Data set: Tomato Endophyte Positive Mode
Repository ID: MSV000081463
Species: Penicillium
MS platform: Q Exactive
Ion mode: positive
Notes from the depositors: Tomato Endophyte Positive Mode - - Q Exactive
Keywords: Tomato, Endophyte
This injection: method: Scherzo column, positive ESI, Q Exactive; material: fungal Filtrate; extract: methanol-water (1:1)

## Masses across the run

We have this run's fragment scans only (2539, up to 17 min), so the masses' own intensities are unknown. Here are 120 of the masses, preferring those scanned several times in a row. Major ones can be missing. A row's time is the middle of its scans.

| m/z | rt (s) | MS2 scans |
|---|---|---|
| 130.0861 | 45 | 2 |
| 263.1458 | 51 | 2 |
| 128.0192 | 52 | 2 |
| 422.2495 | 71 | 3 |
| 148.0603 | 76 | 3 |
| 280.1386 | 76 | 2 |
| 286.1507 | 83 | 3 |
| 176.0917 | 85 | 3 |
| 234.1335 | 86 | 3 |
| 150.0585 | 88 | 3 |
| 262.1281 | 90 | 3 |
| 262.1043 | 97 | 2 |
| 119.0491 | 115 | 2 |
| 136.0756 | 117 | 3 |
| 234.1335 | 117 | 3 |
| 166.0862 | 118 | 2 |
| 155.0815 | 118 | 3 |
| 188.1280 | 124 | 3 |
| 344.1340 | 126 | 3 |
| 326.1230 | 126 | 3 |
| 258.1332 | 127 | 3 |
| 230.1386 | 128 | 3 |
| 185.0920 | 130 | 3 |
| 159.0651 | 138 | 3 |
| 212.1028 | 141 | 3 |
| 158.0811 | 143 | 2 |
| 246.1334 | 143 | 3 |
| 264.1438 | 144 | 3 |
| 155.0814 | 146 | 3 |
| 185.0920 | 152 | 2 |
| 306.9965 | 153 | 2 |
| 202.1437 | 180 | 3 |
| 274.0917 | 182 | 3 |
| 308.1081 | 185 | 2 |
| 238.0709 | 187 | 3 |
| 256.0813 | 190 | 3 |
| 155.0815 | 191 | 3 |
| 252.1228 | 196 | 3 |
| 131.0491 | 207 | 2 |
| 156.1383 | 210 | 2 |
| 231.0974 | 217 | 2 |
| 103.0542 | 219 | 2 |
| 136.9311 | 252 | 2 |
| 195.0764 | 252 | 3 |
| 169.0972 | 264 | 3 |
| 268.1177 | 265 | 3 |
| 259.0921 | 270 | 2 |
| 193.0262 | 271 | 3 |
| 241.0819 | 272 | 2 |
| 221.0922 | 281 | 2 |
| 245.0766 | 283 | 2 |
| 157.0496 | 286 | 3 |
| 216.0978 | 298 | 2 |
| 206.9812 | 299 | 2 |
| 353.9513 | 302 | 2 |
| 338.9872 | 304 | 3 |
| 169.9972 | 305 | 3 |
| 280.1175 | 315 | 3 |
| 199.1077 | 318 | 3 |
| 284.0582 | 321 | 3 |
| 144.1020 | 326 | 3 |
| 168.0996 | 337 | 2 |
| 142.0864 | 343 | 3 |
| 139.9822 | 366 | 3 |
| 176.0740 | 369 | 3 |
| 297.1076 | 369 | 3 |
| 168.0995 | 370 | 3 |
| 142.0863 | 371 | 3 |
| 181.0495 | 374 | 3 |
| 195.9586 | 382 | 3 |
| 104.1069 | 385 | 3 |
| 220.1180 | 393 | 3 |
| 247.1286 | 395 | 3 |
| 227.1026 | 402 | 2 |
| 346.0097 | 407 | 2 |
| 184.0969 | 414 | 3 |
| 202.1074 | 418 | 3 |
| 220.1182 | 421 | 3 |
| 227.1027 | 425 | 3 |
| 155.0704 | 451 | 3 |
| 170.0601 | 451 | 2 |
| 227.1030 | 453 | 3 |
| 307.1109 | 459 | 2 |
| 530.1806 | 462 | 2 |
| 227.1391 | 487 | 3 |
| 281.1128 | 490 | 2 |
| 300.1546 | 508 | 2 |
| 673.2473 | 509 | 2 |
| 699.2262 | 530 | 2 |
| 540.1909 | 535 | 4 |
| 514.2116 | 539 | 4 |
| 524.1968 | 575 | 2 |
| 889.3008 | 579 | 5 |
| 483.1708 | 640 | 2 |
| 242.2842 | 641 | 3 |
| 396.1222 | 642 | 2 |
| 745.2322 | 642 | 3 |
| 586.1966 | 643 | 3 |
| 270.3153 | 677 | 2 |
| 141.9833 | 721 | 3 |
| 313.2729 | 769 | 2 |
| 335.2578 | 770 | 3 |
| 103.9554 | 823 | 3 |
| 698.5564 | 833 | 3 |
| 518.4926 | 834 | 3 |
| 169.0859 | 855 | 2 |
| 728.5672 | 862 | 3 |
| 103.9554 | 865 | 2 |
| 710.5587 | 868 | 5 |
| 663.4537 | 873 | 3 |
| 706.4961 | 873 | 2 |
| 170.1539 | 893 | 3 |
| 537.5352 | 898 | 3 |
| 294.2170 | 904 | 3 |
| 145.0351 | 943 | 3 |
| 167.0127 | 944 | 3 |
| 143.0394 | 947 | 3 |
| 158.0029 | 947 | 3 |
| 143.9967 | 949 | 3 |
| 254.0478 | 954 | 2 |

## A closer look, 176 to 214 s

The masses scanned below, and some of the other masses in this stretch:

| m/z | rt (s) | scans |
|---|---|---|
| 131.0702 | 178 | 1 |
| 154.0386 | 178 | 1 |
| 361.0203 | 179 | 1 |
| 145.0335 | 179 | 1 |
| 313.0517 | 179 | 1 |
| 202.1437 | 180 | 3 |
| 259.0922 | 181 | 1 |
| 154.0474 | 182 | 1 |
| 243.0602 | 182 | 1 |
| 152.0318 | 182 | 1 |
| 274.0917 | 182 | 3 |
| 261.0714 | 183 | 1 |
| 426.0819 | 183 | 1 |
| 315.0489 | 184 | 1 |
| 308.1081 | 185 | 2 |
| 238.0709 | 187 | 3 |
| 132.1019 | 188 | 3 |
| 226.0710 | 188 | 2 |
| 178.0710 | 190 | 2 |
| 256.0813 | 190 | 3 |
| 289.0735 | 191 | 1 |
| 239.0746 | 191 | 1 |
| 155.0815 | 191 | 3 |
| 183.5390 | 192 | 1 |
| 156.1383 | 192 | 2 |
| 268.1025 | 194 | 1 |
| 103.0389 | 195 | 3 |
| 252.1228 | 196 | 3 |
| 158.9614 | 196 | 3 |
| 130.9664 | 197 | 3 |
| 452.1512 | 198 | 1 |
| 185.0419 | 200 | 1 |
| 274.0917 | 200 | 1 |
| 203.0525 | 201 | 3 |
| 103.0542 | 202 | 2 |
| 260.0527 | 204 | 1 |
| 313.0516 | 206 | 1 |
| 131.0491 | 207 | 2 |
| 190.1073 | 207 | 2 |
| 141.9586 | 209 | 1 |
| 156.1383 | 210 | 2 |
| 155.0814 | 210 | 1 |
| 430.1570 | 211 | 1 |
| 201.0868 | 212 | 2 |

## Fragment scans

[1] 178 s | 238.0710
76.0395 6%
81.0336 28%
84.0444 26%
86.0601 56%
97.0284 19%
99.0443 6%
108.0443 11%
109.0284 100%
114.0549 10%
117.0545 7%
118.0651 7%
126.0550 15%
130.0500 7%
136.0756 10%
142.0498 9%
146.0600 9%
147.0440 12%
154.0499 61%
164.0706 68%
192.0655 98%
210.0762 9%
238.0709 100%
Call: C11H12NO5+; most likely C11H11NO5 as [M+H]+. No structure assigned. Likely class: Carboxylic acids and derivatives.
Peak formulas, by exact mass:
  238.0709: precursor
  210.0762: C10H12NO4+ (loss of CO)
  192.0655: C10H10NO3+ (loss of CH2O2)
  164.0706: C9H10NO2+ (loss of C2H2O3)
  154.0499: C7H8NO3+ (loss of C4H4O2)
  147.0440: C9H7O2+ (loss of C2H5NO3)
  146.0600: C9H8NO+ (loss of C2H4O4)
  142.0498: C6H8NO3+ (loss of C5H4O2)
  136.0756: C8H10NO+ (loss of C3H2O4)
  130.0500: C5H8NO3+ (loss of C6H4O2)
  126.0550: C6H8NO2+ (loss of C5H4O3)
  118.0651: C8H8N+ (loss of C3H4O5)
  117.0545: C5H9O3+ (loss of C6H3NO2)
  114.0549: C5H8NO2+ (loss of C6H4O3)
  109.0284: C6H5O2+ (loss of C5H7NO3)
  108.0443: C6H6NO+ (loss of C5H6O4)
  99.0443: C5H7O2+ (loss of C6H5NO3)
  97.0284: C5H5O2+ (loss of C6H7NO3)
  86.0601: C4H8NO+ (loss of C7H4O4)
  84.0444: C4H6NO+ (loss of C7H6O4)
  81.0336: C5H5O+ (loss of C6H7NO4)
  76.0395: C2H6NO2+ (loss of C9H6O3)
Candidates for C11H11NO5 [M+H]+, with the chance of each:
  O=C(CN1C(=O)CCC1C(=O)O)c1ccco1, p=38%
  other, p=62%

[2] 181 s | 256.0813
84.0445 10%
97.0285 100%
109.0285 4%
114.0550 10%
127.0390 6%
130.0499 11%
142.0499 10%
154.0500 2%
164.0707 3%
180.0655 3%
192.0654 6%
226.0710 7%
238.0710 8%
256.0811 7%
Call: The ion is C11H14NO6+.
Peak formulas, by exact mass:
  256.0811: precursor
  238.0710: C11H12NO5+ (loss of H2O)
  226.0710: C10H12NO5+ (loss of CH2O)
  192.0654: C10H10NO3+ (loss of CH2O2 + H2O)
  142.0499: C6H8NO3+ (loss of C5H6O3)
  130.0499: C5H8NO3+ (loss of C6H6O3)
  127.0390: C6H7O3+ (loss of C5H7NO3)
  114.0550: C5H8NO2+ (loss of C6H6O4)
  109.0285: C6H5O2+ (loss of C5H9NO4)
  97.0285: C5H5O2+ (loss of C6H9NO4)
  84.0445: C4H6NO+ (loss of C7H8O5)

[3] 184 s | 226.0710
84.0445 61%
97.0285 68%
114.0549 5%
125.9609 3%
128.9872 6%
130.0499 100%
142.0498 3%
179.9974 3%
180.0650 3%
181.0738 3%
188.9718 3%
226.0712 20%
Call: The ion is C10H12NO5+.
Peak formulas, by exact mass:
  226.0712: precursor
  130.0499: C5H8NO3+ (loss of C5H4O2)
  114.0549: C5H8NO2+ (loss of C5H4O3)
  97.0285: C5H5O2+ (loss of C5H7NO3)
  84.0445: C4H6NO+ (loss of C6H6O4)

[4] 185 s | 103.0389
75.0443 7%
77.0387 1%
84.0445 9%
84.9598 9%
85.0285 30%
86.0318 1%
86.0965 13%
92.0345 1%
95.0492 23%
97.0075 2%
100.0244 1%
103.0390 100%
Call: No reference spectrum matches. Formula: undetermined. Neutral losses: H2O to 85.0285, CO to 75.0443. Low-mass fragments fit 85.0285 C4H5O2+, 75.0443 C3H7O2+.

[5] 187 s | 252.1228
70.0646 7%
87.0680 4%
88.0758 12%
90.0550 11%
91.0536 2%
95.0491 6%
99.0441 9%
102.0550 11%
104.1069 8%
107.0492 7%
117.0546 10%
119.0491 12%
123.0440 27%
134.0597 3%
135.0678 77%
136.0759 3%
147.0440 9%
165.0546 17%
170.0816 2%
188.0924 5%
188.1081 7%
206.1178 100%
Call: C13H18NO4+; most likely C13H17NO4 as [M+H]+. No structure assigned.
Peak formulas, by exact mass:
  206.1178: C12H16NO2+ (loss of CH2O2)
  188.0924: C8H14NO4+ (loss of C5H4)
  165.0546: C9H9O3+ (loss of C4H9NO)
  147.0440: C9H7O2+ (loss of C4H11NO2)
  135.0678: C8H9NO+•
  123.0440: C7H7O2+ (loss of C6H11NO2)
  119.0491: C8H7O+ (loss of C5H11NO3)
  117.0546: C5H9O3+ (loss of C8H9NO)
  107.0492: C7H7O+ (loss of C6H11NO3)
  104.1069: C5H14NO+ (loss of C8H4O3)
  102.0550: C4H8NO2+ (loss of C9H10O2)
  99.0441: C5H7O2+ (loss of C8H11NO2)
  95.0491: C6H7O+ (loss of C7H11NO3)
  90.0550: C3H8NO2+ (loss of C10H10O2)
  88.0758: C4H10NO+ (loss of C9H8O3)
  70.0646: C4H8N+ (loss of C9H10O4)
Candidates for C13H17NO4 [M+H]+, with the chance of each:
  CC(=O)C(C)NC(Cc1ccc(O)cc1)C(=O)O (in silico), p=17%
  CC(C)(C=O)NC(Cc1ccc(O)cc1)C(=O)O (in silico), p=3%
  other, p=80%

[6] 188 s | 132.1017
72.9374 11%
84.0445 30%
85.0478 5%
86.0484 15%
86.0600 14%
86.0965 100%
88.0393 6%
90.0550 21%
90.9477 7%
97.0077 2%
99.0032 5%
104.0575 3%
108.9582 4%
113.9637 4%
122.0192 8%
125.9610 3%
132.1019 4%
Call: C6H14NO2+; most likely C6H13NO2 as [M+H]+. No structure assigned. This scan alone may not settle the call.
Peak formulas, by exact mass:
  132.1019: precursor
  90.0550: C3H8NO2+ (loss of C3H6)
  88.0393: C3H6NO2+ (loss of C3H8)
  86.0965: C5H12N+ (loss of CH2O2)
  86.0600: C4H8NO+ (loss of C2H6O)
  84.0445: C4H6NO+

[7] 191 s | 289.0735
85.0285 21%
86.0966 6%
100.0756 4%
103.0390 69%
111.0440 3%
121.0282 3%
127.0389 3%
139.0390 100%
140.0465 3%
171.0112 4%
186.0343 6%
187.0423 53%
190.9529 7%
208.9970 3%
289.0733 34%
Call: Tentative composition C12H17O6S+. This ion alone may not settle the call.
Peak formulas, by exact mass:
  289.0733: precursor
  187.0423: C8H11O3S+ (loss of C4H6O3)
  171.0112: C7H7O3S+ (loss of C5H10O3)
  139.0390: C7H7O3+ (loss of C5H10O3S)
  103.0390: C4H7O3+ (loss of C8H10O3S)
  85.0285: C4H5O2+

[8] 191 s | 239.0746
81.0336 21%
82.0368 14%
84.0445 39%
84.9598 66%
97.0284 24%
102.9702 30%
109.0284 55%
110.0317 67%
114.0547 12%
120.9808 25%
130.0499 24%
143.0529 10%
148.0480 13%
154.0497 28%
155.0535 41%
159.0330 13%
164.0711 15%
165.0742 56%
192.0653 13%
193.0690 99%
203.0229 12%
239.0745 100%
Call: The ion is C11H12NO5+. What was isolated is the M+1 isotope of that ion.

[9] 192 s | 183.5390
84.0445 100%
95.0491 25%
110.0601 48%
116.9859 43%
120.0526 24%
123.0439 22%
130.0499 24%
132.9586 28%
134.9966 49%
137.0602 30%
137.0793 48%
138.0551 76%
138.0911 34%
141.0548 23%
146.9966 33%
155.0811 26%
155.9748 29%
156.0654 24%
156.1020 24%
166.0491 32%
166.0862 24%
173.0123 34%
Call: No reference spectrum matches. Formula: undetermined.

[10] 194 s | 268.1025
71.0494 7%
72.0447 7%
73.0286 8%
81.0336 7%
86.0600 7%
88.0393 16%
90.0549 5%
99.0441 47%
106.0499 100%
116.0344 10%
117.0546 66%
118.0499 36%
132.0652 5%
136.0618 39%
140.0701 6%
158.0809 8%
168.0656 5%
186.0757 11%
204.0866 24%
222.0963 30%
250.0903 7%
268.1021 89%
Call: The ion is C9H18NO8+. Likely class: Carboxylic acids and derivatives.
Peak formulas, by exact mass:
  268.1021: precursor
  222.0963: C8H16NO6+ (loss of CH2O2)
  204.0866: C8H14NO5+ (loss of CH2O2 + H2O)
  186.0757: C8H12NO4+
  168.0656: C8H10NO3+
  158.0809: C7H12NO3+ (loss of C2H6O5)
  140.0701: C7H10NO2+
  132.0652: C5H10NO3+ (loss of C4H8O5)
  118.0499: C4H8NO3+ (loss of C5H10O5)
  117.0546: C5H9O3+ (loss of C4H9NO5)
  116.0344: C4H6NO3+ (loss of C5H12O5)
  106.0499: C3H8NO3+ (loss of C6H10O5)
  99.0441: C5H7O2+ (loss of C4H11NO6)
  90.0549: C3H8NO2+ (loss of C6H10O6)
  88.0393: C3H6NO2+ (loss of C6H12O6)
  86.0600: C4H8NO+ (loss of C5H10O7)
  81.0336: C5H5O+
  73.0286: C3H5O2+ (loss of C6H13NO6)
  72.0447: C3H6NO+ (loss of C6H12O7)
  71.0494: C4H7O+ (loss of C5H11NO7)

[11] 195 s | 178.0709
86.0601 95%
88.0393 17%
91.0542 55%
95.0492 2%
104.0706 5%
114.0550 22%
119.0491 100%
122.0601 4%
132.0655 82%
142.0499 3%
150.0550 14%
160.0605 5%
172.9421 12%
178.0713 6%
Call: C6H12NO5+; most likely C6H11NO5 as [M+H]+. No structure assigned. Likely class: Carboxylic acids and derivatives.
Peak formulas, by exact mass:
  178.0713: precursor
  160.0605: C6H10NO4+ (loss of H2O)
  132.0655: C5H10NO3+ (loss of CH2O2)
  114.0550: C5H8NO2+ (loss of CH2O2 + H2O)
  104.0706: C4H10NO2+ (loss of C2H2O3)
  88.0393: C3H6NO2+ (loss of C3H6O3)
  86.0601: C4H8NO+ (loss of C2H4O4)
Candidates for C6H11NO5 [M+H]+, with the chance of each:
  2-(carboxymethylamino)-3-hydroxybutanoic acid, CC(O)C(NCC(=O)O)C(=O)O, p=50%
  N-(2-hydroxyethyl)iminodiacetic acid, O=C(O)CN(CCO)CC(=O)O, p=4%
  other, p=46%

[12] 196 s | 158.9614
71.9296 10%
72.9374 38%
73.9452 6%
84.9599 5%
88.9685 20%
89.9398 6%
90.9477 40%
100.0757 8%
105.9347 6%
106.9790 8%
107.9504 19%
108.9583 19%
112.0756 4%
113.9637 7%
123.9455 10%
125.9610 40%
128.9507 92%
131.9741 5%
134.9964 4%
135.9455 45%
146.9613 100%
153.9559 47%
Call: Reads as salt cluster ion.

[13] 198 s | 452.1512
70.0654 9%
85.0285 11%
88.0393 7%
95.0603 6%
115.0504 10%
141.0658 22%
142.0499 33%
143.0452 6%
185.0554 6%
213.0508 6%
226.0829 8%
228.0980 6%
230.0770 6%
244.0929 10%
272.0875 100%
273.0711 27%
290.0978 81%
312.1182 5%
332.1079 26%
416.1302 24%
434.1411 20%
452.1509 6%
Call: Tentative composition C16H26N3O12+.
Peak formulas, by exact mass:
  452.1509: precursor
  434.1411: C16H24N3O11+ (loss of H2O)
  416.1302: C16H22N3O10+ (loss of 2 H2O)
  332.1079: C12H18N3O8+ (loss of C4H8O4)
  312.1182: C13H18N3O6+ (loss of C3H8O6)
  290.0978: C10H16N3O7+ (loss of C6H10O5)
  273.0711: C10H13N2O7+ (loss of C6H13NO5)
  272.0875: C10H14N3O6+ (loss of C6H12O6)
  244.0929: C9H14N3O5+
  230.0770: C8H12N3O5+
  228.0980: C9H14N3O4+
  226.0829: C9H12N3O4+
  213.0508: C8H9N2O5+
  185.0554: C7H9N2O4+
  143.0452: C5H7N2O3+
  142.0499: C6H8NO3+
  141.0658: C6H9N2O2+
  115.0504: C4H7N2O2+
  95.0603: C5H7N2+
  88.0393: C3H6NO2+
  85.0285: C4H5O2+
  70.0654: C4H8N+

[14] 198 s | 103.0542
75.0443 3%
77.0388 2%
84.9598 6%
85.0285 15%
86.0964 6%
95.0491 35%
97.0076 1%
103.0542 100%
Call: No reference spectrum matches. Formula: undetermined. Low-mass fragments fit 77.0388 C6H5+.

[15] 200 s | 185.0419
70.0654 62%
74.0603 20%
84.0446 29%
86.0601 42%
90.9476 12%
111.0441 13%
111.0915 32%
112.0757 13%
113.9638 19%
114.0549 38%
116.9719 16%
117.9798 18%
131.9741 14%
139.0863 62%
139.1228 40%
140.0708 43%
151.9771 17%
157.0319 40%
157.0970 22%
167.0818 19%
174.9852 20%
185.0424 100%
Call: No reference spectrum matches. Formula: undetermined.

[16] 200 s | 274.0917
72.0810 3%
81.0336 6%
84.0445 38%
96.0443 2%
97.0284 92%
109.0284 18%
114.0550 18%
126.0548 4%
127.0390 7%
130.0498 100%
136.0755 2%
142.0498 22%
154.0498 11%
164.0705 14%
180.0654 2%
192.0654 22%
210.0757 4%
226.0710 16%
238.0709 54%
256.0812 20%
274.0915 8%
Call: The ion is C11H16NO7+.
Peak formulas, by exact mass:
  274.0915: precursor
  256.0812: C11H14NO6+ (loss of H2O)
  238.0709: C11H12NO5+ (loss of 2 H2O)
  226.0710: C10H12NO5+ (loss of CH4O2)
  192.0654: C10H10NO3+
  164.0705: C9H10NO2+ (loss of C2H6O5)
  154.0498: C7H8NO3+ (loss of C4H8O4)
  142.0498: C6H8NO3+ (loss of C5H8O4)
  130.0498: C5H8NO3+ (loss of C6H8O4)
  127.0390: C6H7O3+ (loss of C5H9NO4)
  114.0550: C5H8NO2+ (loss of C6H8O5)
  109.0284: C6H5O2+ (loss of C5H11NO5)
  97.0284: C5H5O2+ (loss of C6H11NO5)
  84.0445: C4H6NO+ (loss of C7H10O6)
  81.0336: C5H5O+ (loss of C6H11NO6)
Candidates for C11H17NO8 [M+H-H2O]+, with the chance of each:
  N-Fructosyl pyroglutamate, O=C(O)C1CCC(=O)N1CC1(O)OC(CO)C(O)C1O, p=12%
  O=C(O)C1CCC(=O)N1CC1(O)OCC(O)C(O)C1O, p=7%
  O=C(CN1C(=O)CCC1C(=O)O)C(O)C(O)C(O)CO, p=4%
  other, p=77%

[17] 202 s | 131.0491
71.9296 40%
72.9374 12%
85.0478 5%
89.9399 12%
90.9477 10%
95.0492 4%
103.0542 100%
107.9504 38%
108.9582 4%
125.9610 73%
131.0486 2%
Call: [M+H-H2O]+ of C9H8O2; best candidate, uncertain: Cinnamic acid, O=C(O)C=Cc1ccccc1. Some main peaks are unassigned, so the spectrum may be mixed.

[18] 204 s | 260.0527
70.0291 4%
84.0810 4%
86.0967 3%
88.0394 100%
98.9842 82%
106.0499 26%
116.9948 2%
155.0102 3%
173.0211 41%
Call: [M+H]+ of C6H14NO8P, probably glycero-3-phosphoserine, NC(COP(=O)(O)OCC(O)CO)C(=O)O.
Peak formulas, by exact mass:
  173.0211: C3H10O6P+ (loss of C3H5NO2)
  106.0499: C3H8NO3+ (loss of C3H7O5P)
  98.9842: H4O4P+ (loss of C6H11NO4)
  88.0394: C3H6NO2+ (loss of C3H9O6P)
  84.0810: C5H10N+ (loss of CH5O8P)
Candidates for C6H14NO8P [M+H]+, with the chance of each:
  glycero-3-phosphoserine, NC(COP(=O)(O)OCC(O)CO)C(=O)O, p=75%
  NC(COP(=O)(O)OC(CO)CO)C(=O)O, p=5%
  other, p=20%

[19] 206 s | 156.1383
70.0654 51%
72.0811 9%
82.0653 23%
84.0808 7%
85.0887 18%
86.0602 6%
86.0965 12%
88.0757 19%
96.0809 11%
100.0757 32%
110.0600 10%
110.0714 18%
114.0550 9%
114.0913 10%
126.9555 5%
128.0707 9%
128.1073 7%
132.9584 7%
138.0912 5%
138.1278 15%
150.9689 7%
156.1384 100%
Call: The ion is C9H18NO+.
Peak formulas, by exact mass:
  156.1384: precursor
  138.1278: C9H16N+ (loss of H2O)
  128.1073: C7H14NO+ (loss of C2H4)
  114.0913: C6H12NO+ (loss of C3H6)
  100.0757: C5H10NO+ (loss of C4H8)
  96.0809: C6H10N+ (loss of C3H8O)
  88.0757: C4H10NO+ (loss of C5H8)
  86.0965: C5H12N+ (loss of C4H6O)
  86.0602: C4H8NO+ (loss of C5H10)
  84.0808: C5H10N+ (loss of C4H8O)
  82.0653: C5H8N+ (loss of C4H10O)
  72.0811: C4H10N+ (loss of C5H8O)
  70.0654: C4H8N+ (loss of C5H10O)

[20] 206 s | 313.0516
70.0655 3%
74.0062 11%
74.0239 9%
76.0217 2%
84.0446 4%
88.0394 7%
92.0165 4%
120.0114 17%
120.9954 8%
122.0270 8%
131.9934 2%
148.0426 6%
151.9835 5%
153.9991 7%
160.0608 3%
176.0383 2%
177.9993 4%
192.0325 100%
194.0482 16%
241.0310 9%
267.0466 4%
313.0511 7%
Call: C9H17N2O6S2+; most likely C9H16N2O6S2 as [M+H]+. No structure assigned. Likely class: Carboxylic acids and derivatives.
Peak formulas, by exact mass:
  313.0511: precursor
  267.0466: C8H15N2O4S2+ (loss of CH2O2)
  241.0310: C6H13N2O4S2+ (loss of C3H4O2)
  194.0482: C6H12NO4S+ (loss of C3H5NO2S)
  192.0325: C6H10NO4S+ (loss of C3H7NO2S)
  177.9993: C5H8NO2S2+ (loss of C4H9NO4)
  153.9991: C3H8NO2S2+ (loss of C6H9NO4)
  151.9835: C3H6NO2S2+ (loss of C6H11NO4)
  148.0426: C5H10NO2S+ (loss of C4H7NO4S)
  122.0270: C3H8NO2S+ (loss of C6H9NO4S)
  120.9954: C3H5O3S+ (loss of C6H12N2O3S)
  120.0114: C3H6NO2S+ (loss of C6H11NO4S)
  92.0165: C2H6NOS+
  88.0394: C3H6NO2+
  84.0446: C4H6NO+
  74.0239: C2H4NO2+
  74.0062: C2H4NS+
Candidates for C9H16N2O6S2 [M+H]+, with the chance of each:
  CC(O)C(=O)NC(CSSCC(N)C(=O)O)C(=O)O (in silico), p=22%
  other, p=78%

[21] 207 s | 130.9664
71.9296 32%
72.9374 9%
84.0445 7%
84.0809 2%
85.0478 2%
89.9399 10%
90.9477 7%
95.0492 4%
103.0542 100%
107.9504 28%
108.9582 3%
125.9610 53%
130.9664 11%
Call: Likely iron adduct ion: FeC2H5NO2+.

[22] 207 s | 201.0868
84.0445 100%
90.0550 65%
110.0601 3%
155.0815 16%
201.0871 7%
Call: The ion is C8H13N2O4+.
Peak formulas, by exact mass:
  201.0871: precursor
  155.0815: C7H11N2O2+ (loss of CH2O2)
  90.0550: C3H8NO2+ (loss of C5H5NO2)
  84.0445: C4H6NO+ (loss of C4H7NO3)

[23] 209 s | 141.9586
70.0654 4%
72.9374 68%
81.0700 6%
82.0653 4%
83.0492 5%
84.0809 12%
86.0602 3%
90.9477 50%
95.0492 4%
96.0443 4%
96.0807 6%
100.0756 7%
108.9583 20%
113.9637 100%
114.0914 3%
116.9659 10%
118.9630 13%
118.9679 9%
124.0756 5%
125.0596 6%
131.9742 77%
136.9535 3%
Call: Reads as inorganic or metal-containing ion.

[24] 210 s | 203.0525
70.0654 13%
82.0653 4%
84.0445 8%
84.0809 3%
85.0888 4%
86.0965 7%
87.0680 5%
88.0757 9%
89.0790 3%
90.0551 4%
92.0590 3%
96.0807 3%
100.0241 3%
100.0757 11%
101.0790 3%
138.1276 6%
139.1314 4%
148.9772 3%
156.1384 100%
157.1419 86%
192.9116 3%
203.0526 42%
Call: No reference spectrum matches. Formula: undetermined. Low-mass fragments fit 84.0445 C4H6NO+.

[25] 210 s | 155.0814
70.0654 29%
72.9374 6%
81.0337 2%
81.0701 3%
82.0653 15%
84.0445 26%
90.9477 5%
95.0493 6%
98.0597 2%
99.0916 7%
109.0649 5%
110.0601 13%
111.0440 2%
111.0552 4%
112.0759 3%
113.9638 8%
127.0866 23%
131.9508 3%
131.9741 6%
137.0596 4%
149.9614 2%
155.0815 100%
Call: The ion is C7H11N2O2+.
Peak formulas, by exact mass:
  155.0815: precursor
  127.0866: C6H11N2O+ (loss of CO)
  112.0759: C6H10NO+ (loss of HNCO)
  111.0552: C5H7N2O+ (loss of C2H4O)
  111.0440: C6H7O2+ (loss of CH4N2)
  110.0601: C6H8NO+ (loss of CH3NO)
  99.0916: C5H11N2+ (loss of C2O2)
  98.0597: C5H8NO+ (loss of C2H3NO)
  95.0493: C6H7O+ (loss of CH4N2O)
  84.0445: C4H6NO+ (loss of C3H5NO)
  82.0653: C5H8N+ (loss of C2H3NO2)
  81.0701: C6H9+ (loss of CH2N2O2)
  81.0337: C5H5O+ (loss of C2H6N2O)
  70.0654: C4H8N+ (loss of C3H3NO2)

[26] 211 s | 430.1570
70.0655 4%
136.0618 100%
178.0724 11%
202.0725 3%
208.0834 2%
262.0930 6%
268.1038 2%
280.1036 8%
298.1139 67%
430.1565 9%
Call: C16H24N5O9+; most likely C16H23N5O9 as [M+H]+. No structure assigned.
Peak formulas, by exact mass:
  430.1565: precursor
  178.0724: C7H8N5O+
  136.0618: C5H6N5+
  70.0655: C4H8N+
Candidates for C16H23N5O9 [M+H]+, with the chance of each:
  OCC1OC(Nc2ncnc3c2ncn3C2OC(CO)C(O)C2O)C(O)C(O)C1O (in silico), p=10%
  N=C1N=CN=C2N(C3OC(CO)C(O)C3O)C=NC12C1OC(CO)C(O)C(O)C1O, p=7%
  O=C(CNc1ncnc2c1ncn2C1OC(CO)C(O)C1O)C(O)C(O)C(O)CO (in silico), p=3%
  other, p=80%

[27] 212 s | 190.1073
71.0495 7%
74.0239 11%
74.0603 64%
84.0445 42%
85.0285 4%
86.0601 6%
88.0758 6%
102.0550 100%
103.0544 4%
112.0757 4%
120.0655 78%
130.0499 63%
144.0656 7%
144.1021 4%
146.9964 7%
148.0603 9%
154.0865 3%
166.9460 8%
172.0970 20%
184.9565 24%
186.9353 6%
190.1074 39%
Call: The ion is C8H16NO4+.
Peak formulas, by exact mass:
  190.1074: precursor
  172.0970: C8H14NO3+ (loss of H2O)
  148.0603: C5H10NO4+ (loss of C3H6)
  144.0656: C6H10NO3+ (loss of C2H6O)
  130.0499: C5H8NO3+ (loss of C3H8O)
  120.0655: C4H10NO3+ (loss of C4H6O)
  102.0550: C4H8NO2+ (loss of C4H8O2)
  88.0758: C4H10NO+ (loss of C4H6O3)
  86.0601: C4H8NO+ (loss of C4H8O3)
  84.0445: C4H6NO+ (loss of C4H10O3)
  74.0603: C3H8NO+ (loss of C5H8O3)
  74.0239: C2H4NO2+ (loss of C6H12O2)
  71.0495: C4H7O+ (loss of C4H9NO3)

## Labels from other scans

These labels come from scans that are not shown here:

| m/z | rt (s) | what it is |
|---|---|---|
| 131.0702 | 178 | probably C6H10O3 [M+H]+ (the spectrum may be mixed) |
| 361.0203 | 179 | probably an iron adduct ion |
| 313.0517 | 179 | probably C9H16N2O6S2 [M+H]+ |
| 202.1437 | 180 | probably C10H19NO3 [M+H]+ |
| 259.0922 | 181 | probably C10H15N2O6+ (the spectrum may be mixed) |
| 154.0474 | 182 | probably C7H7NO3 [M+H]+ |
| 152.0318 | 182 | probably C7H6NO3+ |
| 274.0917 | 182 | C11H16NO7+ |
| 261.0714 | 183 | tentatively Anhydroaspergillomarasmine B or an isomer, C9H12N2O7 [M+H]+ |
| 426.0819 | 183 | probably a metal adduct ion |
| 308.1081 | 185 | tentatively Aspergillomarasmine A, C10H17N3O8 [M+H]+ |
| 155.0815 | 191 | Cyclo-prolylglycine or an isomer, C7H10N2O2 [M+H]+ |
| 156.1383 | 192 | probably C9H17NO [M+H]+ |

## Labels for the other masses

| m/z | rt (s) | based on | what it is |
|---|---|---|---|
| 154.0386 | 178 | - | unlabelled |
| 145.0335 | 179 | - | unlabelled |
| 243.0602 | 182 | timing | probably [M+H-H2O]+ of the molecule that gives 261.0714 (tentatively Anhydroaspergillomarasmine B or an isomer) |
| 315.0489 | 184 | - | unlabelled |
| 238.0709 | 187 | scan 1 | probably C11H11NO5 [M+H]+ |
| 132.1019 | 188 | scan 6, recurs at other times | probably C6H13NO2 [M+H]+ (perhaps background, or a peak's tail) |
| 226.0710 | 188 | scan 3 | C10H12NO5+ |
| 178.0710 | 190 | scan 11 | probably C6H11NO5 [M+H]+ |
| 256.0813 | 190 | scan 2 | C11H14NO6+ |
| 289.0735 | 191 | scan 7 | tentatively C12H17O6S+ |
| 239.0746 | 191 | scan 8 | perhaps an isotope peak of C11H12NO5+ |
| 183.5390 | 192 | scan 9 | unlabelled |
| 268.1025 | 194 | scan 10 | C9H18NO8+ |
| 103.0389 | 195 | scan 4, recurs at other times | unlabelled (perhaps background, or a peak's tail) |
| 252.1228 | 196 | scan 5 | probably C13H17NO4 [M+H]+ |
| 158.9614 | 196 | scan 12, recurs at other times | probably a salt cluster ion (perhaps background, or a peak's tail) |
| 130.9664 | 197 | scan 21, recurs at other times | probably an iron adduct ion (perhaps background, or a peak's tail) |
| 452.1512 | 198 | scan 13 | tentatively C16H26N3O12+ |
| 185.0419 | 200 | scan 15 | unlabelled |
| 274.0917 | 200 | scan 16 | C11H16NO7+ |
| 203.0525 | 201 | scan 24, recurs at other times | unlabelled (perhaps background, or a peak's tail) |
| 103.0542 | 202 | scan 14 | unlabelled |
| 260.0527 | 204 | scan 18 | likely glycero-3-phosphoserine, C6H14NO8P [M+H]+ |
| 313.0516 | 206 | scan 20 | probably C9H16N2O6S2 [M+H]+ |
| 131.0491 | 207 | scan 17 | tentatively Cinnamic acid, C9H8O2 [M+H-H2O]+ (the spectrum may be mixed) |
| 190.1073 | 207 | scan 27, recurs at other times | C8H16NO4+ (perhaps background, or a peak's tail) |
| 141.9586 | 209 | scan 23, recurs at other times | probably an inorganic or metal-containing ion (perhaps background, or a peak's tail) |
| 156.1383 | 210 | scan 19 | C9H18NO+ |
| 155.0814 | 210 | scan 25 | C7H11N2O2+ |
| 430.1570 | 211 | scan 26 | probably C16H23N5O9 [M+H]+ |
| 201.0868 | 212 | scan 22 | C8H13N2O4+ |

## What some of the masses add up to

- At 183 s, 2 masses probably come from one molecule, tentatively Anhydroaspergillomarasmine B or an isomer (C9H12N2O7): 261.0714 [M+H]+ and 243.0602 [M+H-H2O]+.